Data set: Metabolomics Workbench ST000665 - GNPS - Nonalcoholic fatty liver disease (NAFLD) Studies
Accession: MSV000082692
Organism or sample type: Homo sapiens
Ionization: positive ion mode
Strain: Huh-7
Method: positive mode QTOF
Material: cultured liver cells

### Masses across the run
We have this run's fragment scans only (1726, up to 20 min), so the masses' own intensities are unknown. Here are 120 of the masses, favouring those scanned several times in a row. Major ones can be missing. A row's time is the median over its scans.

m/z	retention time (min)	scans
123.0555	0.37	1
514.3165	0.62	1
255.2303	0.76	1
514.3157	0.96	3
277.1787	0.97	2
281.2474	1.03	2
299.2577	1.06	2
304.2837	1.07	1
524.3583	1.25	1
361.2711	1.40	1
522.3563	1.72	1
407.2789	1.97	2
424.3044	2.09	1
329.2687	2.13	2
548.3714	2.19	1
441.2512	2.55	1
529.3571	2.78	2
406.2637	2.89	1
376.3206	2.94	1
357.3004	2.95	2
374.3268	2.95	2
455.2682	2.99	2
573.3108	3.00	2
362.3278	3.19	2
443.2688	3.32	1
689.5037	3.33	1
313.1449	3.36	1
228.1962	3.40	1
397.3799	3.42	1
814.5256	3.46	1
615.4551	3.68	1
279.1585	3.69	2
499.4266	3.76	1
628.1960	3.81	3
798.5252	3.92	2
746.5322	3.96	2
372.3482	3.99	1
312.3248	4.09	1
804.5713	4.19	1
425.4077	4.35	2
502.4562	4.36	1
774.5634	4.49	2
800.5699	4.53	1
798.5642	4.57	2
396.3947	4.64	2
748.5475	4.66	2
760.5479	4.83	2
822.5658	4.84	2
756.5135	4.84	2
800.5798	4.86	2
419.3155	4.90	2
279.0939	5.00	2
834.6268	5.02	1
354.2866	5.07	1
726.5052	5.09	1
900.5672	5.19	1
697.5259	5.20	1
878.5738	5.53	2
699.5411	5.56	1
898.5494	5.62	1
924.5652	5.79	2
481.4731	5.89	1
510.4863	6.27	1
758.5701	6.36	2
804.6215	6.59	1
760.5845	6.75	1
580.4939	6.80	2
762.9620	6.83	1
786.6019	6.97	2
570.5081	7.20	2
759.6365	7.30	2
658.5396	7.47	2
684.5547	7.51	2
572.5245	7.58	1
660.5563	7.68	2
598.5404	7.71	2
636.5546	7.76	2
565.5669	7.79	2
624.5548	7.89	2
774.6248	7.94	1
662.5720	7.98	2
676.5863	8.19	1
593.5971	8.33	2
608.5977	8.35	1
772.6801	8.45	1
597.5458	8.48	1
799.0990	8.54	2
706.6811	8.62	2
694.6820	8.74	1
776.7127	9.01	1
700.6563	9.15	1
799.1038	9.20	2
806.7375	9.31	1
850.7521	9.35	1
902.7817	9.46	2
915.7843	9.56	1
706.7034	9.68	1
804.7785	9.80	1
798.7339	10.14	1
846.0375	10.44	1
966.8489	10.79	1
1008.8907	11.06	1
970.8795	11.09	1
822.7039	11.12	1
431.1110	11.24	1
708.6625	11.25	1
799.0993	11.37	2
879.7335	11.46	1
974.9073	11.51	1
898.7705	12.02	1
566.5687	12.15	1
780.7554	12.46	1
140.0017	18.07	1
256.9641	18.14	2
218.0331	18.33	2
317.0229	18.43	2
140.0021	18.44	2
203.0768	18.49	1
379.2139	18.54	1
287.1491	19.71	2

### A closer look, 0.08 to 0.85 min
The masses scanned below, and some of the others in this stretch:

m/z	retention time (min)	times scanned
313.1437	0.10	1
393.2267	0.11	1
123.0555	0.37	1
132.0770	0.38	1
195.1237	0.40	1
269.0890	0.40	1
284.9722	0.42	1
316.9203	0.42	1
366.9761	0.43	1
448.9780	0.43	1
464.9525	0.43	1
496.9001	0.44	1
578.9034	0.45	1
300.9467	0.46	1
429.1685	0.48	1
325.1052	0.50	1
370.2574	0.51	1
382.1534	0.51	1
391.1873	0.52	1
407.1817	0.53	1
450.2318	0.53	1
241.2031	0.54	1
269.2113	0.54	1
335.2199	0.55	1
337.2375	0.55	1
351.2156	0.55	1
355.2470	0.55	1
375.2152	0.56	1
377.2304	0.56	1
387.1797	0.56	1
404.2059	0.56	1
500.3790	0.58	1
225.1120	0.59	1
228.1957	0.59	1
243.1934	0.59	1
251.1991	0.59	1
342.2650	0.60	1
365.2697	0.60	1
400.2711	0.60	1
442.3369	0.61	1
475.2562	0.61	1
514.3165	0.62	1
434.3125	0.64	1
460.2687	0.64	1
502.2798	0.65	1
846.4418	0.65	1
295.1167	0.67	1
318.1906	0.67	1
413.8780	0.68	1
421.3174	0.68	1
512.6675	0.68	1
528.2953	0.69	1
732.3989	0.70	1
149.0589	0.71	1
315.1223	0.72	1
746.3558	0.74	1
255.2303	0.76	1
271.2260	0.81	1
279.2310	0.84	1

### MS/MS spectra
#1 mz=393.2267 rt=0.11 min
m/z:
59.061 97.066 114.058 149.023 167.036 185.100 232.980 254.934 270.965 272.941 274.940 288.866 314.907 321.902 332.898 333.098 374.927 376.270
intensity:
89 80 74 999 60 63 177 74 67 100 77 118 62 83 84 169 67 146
Tentative composition C22H33O6+.
Annotated peaks: 149.023 C8H5O3+; 97.066 C6H9O+

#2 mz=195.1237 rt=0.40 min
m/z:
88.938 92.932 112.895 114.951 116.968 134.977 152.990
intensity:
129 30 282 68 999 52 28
Reads as inorganic or metal-containing ion.

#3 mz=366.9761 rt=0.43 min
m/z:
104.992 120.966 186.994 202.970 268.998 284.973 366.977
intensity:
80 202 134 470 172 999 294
Reads as inorganic or metal-containing ion.

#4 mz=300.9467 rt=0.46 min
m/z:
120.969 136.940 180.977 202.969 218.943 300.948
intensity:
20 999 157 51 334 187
Reads as inorganic or metal-containing ion.

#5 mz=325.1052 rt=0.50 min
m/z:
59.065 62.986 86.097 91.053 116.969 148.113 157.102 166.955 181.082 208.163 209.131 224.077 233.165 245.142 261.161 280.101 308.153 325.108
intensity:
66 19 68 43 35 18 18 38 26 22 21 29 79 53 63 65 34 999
Small ions: 157.102 C12H13+, 148.113 C10H14N+, 86.097 C5H12N+. Commonly read as 86.097 (leucine or isoleucine immonium), though other structures fit.

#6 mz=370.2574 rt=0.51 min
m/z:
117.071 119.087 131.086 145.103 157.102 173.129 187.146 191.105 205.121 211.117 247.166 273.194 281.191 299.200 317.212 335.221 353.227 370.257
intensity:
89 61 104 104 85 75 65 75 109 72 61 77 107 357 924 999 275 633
Tentatively PGI2, CCCCCC(O)C=CC1C(O)CC2OC(=CCCCC(=O)O)CC21 or a related isomer (C20H32O5, [M+NH4]+).
Annotated peaks: 370.257 C20H36NO5+ precursor; 335.221 C20H31O4+; 317.212 C20H29O3+; 299.200 C20H27O2+; 281.191 C20H25O+; 157.102 C12H13+; 131.086 C10H11+; 117.071 C9H9+
Chance of each structure for C20H32O5 [M+NH4]+: PGI2, CCCCCC(O)C=CC1C(O)CC2OC(=CCCCC(=O)O)CC21 0.48; 15-keto Prostaglandin E1, CCCCCC(=O)C=CC1C(O)CC(=O)C1CCCCCCC(=O)O 0.25; Thromboxane A2, CCCCCC(O)C=CC1OC2CC(O2)C1CC=CCCCC(=O)O 0.07; not listed 0.20

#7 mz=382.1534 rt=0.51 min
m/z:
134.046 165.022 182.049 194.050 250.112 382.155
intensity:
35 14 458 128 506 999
[M+H]+ of C16H23N5O4S, probably CSc1nc(NCC=C(C)C)c2ncn(C3OC(CO)C(O)C3O)c2n1.
Chance of each structure for C16H23N5O4S [M+H]+: CSc1nc(NCC=C(C)C)c2ncn(C3OC(CO)C(O)C3O)c2n1 0.78; not listed 0.22

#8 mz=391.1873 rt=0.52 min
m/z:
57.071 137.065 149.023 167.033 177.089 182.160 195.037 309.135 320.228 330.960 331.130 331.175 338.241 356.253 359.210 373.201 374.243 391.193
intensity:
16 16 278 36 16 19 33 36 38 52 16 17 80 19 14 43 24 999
Comes out with scan 6, and together they fit one molecule, C20H32O5, as [M+NH4]+ there and [M+K]+ here. Going by this scan only: Formula candidates: C18H32O7P+, score 0.13. Small ions: 57.071 C4H9+.

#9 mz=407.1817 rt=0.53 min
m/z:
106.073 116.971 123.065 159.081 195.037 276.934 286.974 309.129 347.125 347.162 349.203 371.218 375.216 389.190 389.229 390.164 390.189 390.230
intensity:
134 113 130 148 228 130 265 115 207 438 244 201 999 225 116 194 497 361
Losses from the precursor: C2H4O2 to 347.162.

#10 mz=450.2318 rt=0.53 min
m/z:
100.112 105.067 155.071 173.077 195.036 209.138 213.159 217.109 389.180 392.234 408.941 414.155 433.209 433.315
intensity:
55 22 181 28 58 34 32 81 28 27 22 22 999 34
[M+NH4]+ of C20H32O10, probably 1,4,7,14,17,20-hexaoxacyclohexacosane-8,13,21,26-tetrone, O=C1CCCCC(=O)OCCOCCOC(=O)CCCCC(=O)OCCOCCO1.
Annotated peaks: 433.209 C20H33O10+; 217.109 C10H17O5+; 155.071 C8H11O3+
Chance of each structure for C20H32O10 [M+NH4]+: 1,4,7,14,17,20-hexaoxacyclohexacosane-8,13,21,26-tetrone, O=C1CCCCC(=O)OCCOCCOC(=O)CCCCC(=O)OCCOCCO1 0.72; not listed 0.28

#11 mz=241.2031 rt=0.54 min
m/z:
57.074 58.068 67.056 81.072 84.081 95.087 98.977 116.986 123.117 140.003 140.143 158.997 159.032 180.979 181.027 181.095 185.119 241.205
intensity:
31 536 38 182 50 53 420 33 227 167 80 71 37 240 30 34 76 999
Small ions: 140.143 C9H18N+, 84.081 C5H10N+.

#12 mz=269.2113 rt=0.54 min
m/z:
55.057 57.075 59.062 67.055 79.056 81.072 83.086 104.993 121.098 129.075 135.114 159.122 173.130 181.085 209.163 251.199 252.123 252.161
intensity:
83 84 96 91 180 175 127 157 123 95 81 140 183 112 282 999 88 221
Tentative composition C16H29O3+.

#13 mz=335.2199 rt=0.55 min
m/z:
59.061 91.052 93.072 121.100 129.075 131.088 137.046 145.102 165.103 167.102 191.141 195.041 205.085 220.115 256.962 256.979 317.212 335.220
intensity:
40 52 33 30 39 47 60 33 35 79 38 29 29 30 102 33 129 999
The ion is C20H31O4+. Possibly formed in the source.

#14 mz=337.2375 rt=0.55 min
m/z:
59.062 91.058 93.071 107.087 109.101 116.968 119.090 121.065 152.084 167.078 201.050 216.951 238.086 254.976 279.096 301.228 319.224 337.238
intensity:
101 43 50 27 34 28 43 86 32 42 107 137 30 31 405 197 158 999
The ion is C20H33O4+.

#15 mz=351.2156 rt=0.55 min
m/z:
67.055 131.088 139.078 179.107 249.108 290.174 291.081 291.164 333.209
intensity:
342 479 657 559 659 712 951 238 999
The ion is C20H31O5+.

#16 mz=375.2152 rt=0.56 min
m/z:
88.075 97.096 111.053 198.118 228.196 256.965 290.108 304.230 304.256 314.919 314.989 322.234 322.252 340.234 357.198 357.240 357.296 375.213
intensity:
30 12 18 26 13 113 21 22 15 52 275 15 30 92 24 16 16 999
Comes out with scan 6, and together they fit one molecule, C20H32O5, as [M+NH4]+ there and [M+Na]+ here. That would make the ion C20H32NaO5+.

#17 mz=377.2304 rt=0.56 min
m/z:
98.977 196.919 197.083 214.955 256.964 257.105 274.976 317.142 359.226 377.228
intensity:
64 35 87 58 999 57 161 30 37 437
Tentative composition C20H34NaO5+. This ion alone may not settle the call. Much of the strong signal is not assigned to this ion.

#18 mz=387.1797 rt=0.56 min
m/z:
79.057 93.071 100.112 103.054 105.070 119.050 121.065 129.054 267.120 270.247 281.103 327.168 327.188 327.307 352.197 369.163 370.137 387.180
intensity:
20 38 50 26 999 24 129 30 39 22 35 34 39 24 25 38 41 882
Likely formula C22H26O6 ([M+H]+, ion C22H27O6+).
Annotated peaks: 387.180 C22H27O6+ precursor; 121.065 C8H9O+; 105.070 C8H9+
Chance of each structure for C22H26O6 [M+H]+: Cc1ccc(C2OC3COC(c4ccc(C)cc4)OC3C(C(O)CO)O2)cc1 0.51; Cc1ccc(C2OCC(C3OC(c4ccc(C)cc4)OC3C(O)CO)O2)cc1 0.05; Cc1ccc(C2OCC(C(O)C(O)C3COC(c4ccc(C)cc4)O3)O2)cc1 0.04; not listed 0.40

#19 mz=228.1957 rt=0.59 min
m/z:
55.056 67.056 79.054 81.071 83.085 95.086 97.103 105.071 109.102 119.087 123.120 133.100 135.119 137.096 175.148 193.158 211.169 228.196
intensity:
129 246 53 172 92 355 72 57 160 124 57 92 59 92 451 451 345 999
The ion is C13H26NO2+.
Annotated peaks: 228.196 C13H26NO2+ precursor; 211.169 C13H23O2+; 193.158 C13H21O+; 175.148 C13H19+; 133.100 C10H13+; 109.102 C8H13+; 105.071 C8H9+; 95.086 C7H11+; 83.085 C6H11+; 79.054 C6H7+

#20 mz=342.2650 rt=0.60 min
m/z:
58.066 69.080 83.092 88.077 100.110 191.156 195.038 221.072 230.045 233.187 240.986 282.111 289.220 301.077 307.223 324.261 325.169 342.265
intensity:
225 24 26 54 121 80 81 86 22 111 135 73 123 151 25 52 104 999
Small ions: 88.077 C4H10NO+, 58.066 C3H8N+.

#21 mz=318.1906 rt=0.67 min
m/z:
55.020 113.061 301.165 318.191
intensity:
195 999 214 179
Formula only (level 4): ion C15H28NO6+; adduct uncertain.
Annotated peaks: 318.191 C15H28NO6+ precursor; 301.165 C15H25O6+; 113.061 C6H9O2+

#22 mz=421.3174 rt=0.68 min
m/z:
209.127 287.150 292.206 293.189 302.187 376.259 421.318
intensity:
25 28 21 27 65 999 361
Formula candidates: C23H41N4O3+, score 0.12. Losses from the precursor: C2H7N to 376.259.

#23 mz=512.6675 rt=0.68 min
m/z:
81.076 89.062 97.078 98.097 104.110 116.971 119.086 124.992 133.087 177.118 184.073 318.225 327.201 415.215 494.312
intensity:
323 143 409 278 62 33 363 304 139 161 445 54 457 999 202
Small ions: 119.086 C9H11+, 98.097 C6H12N+.

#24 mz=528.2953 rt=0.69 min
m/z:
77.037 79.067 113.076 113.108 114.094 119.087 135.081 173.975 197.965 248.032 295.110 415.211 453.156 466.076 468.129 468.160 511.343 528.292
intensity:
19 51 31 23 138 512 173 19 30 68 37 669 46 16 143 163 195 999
Small ions: 135.081 C9H11O+, 119.087 C9H11+.

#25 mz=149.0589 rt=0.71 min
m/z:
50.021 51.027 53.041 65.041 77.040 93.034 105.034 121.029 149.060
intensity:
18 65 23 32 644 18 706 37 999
The ion is C9H9O2+.
Annotated peaks: 149.060 C9H9O2+ precursor; 121.029 C7H5O2+; 105.034 C7H5O+; 77.040 C6H5+
Chance of each structure: 2-Hydroxyethyl benzoate, O=C(OCCO)c1ccccc1 as [M+H-H2O]+ 0.39; 2-phenyl-1,3-dioxolan-2-ol, OC1(c2ccccc2)OCCO1 as [M+H-H2O]+ 0.06; Vinyl benzoate, C=COC(=O)c1ccccc1 as [M+H]+ 0.06; Cinnamic acid, O=C(O)C=Cc1ccccc1 as [M+H]+ 0.04; not listed 0.45

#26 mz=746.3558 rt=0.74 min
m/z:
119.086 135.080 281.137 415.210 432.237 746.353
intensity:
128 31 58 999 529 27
Formula candidates: C35H56NO16+, score 0.19. Small ions: 119.086 C9H11+.

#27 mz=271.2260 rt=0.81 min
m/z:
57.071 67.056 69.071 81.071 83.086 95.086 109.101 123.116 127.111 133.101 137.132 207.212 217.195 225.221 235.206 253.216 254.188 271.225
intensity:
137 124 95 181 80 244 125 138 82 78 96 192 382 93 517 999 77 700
Level 3: related to FA 18:2;O, with -C2H2 (-26.0157 Da). (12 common, 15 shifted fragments) Likely C16H30O3, observed as [M+H]+. The scaffold is a hypothesis.
Annotated peaks: 271.225 C16H31O3+ precursor; 253.216 C16H29O2+; 235.206 C16H27O+; 225.221 C15H29O+; 217.195 C16H25+; 207.212 C15H27+; 137.132 C10H17+; 133.101 C10H13+; 127.111 C8H15O+; 123.116 C9H15+; 109.101 C8H13+; 95.086 C7H11+; 83.086 C6H11+; 81.071 C6H9+; 69.071 C5H9+

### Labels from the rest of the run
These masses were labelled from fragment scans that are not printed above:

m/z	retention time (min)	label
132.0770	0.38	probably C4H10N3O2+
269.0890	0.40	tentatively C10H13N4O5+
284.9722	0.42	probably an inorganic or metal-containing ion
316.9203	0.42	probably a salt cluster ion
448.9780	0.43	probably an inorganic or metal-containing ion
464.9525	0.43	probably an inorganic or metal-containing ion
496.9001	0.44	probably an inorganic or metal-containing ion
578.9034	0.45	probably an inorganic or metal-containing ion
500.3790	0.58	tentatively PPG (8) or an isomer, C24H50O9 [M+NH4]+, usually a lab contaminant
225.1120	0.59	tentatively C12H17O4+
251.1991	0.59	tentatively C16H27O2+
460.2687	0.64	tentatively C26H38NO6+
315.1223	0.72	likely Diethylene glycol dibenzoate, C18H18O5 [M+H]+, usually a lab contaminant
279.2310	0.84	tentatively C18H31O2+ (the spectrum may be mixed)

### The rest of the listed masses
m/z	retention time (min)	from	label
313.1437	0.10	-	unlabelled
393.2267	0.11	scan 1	tentatively C22H33O6+
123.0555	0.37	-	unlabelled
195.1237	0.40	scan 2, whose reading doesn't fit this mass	unlabelled
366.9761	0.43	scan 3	probably an inorganic or metal-containing ion
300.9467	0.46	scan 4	probably an inorganic or metal-containing ion
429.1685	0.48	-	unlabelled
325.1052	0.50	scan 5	unlabelled
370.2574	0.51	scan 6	tentatively PGI2 or an isomer, C20H32O5 [M+NH4]+
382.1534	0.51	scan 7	likely CSc1nc(NCC=C(C)C)c2ncn(C3OC(CO)C(O)C3O)c2n1, C16H23N5O4S [M+H]+
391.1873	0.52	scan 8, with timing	probably [M+K]+ of the molecule that gives 370.2574 (tentatively PGI2 or an isomer)
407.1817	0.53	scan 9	unlabelled
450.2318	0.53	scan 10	likely 1,4,7,14,17,20-hexaoxacyclohexacosane-8,13,21,26-tetrone, C20H32O10 [M+NH4]+, usually a lab contaminant
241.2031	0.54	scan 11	unlabelled
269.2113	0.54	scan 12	tentatively C16H29O3+
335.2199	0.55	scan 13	probably C20H31O4+
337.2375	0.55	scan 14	probably C20H33O4+
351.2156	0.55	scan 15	probably C20H31O5+
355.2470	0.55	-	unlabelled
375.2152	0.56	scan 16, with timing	probably [M+Na]+ of the molecule that gives 370.2574 (tentatively PGI2 or an isomer)
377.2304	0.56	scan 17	tentatively C20H34NaO5+ (the spectrum may be mixed)
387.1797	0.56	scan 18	probably C22H26O6 [M+H]+
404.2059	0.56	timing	probably [M+NH4]+ of the molecule that gives 387.1797 (C22H26O6)
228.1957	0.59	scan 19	C13H26NO2+
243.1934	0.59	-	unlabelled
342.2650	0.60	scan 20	unlabelled
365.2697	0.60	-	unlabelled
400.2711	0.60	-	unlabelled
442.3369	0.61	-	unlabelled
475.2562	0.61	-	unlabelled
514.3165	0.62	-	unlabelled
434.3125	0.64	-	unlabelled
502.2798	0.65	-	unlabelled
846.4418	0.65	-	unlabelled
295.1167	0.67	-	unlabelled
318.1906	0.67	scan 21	C15H28NO6+
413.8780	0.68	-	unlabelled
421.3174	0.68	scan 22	unlabelled
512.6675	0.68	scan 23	unlabelled
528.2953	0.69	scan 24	unlabelled
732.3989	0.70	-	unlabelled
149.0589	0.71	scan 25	C9H9O2+
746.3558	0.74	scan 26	unlabelled
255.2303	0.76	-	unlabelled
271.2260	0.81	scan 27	probably C16H30O3 [M+H]+

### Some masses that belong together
- At 0.51 min, 3 masses probably come from one molecule, tentatively PGI2 or an isomer (C20H32O5): 370.2574 [M+NH4]+, 375.2152 [M+Na]+ and 391.1873 [M+K]+.
- At 0.56 min, 2 masses probably come from one molecule, C22H26O6: 387.1797 [M+H]+ and 404.2059 [M+NH4]+.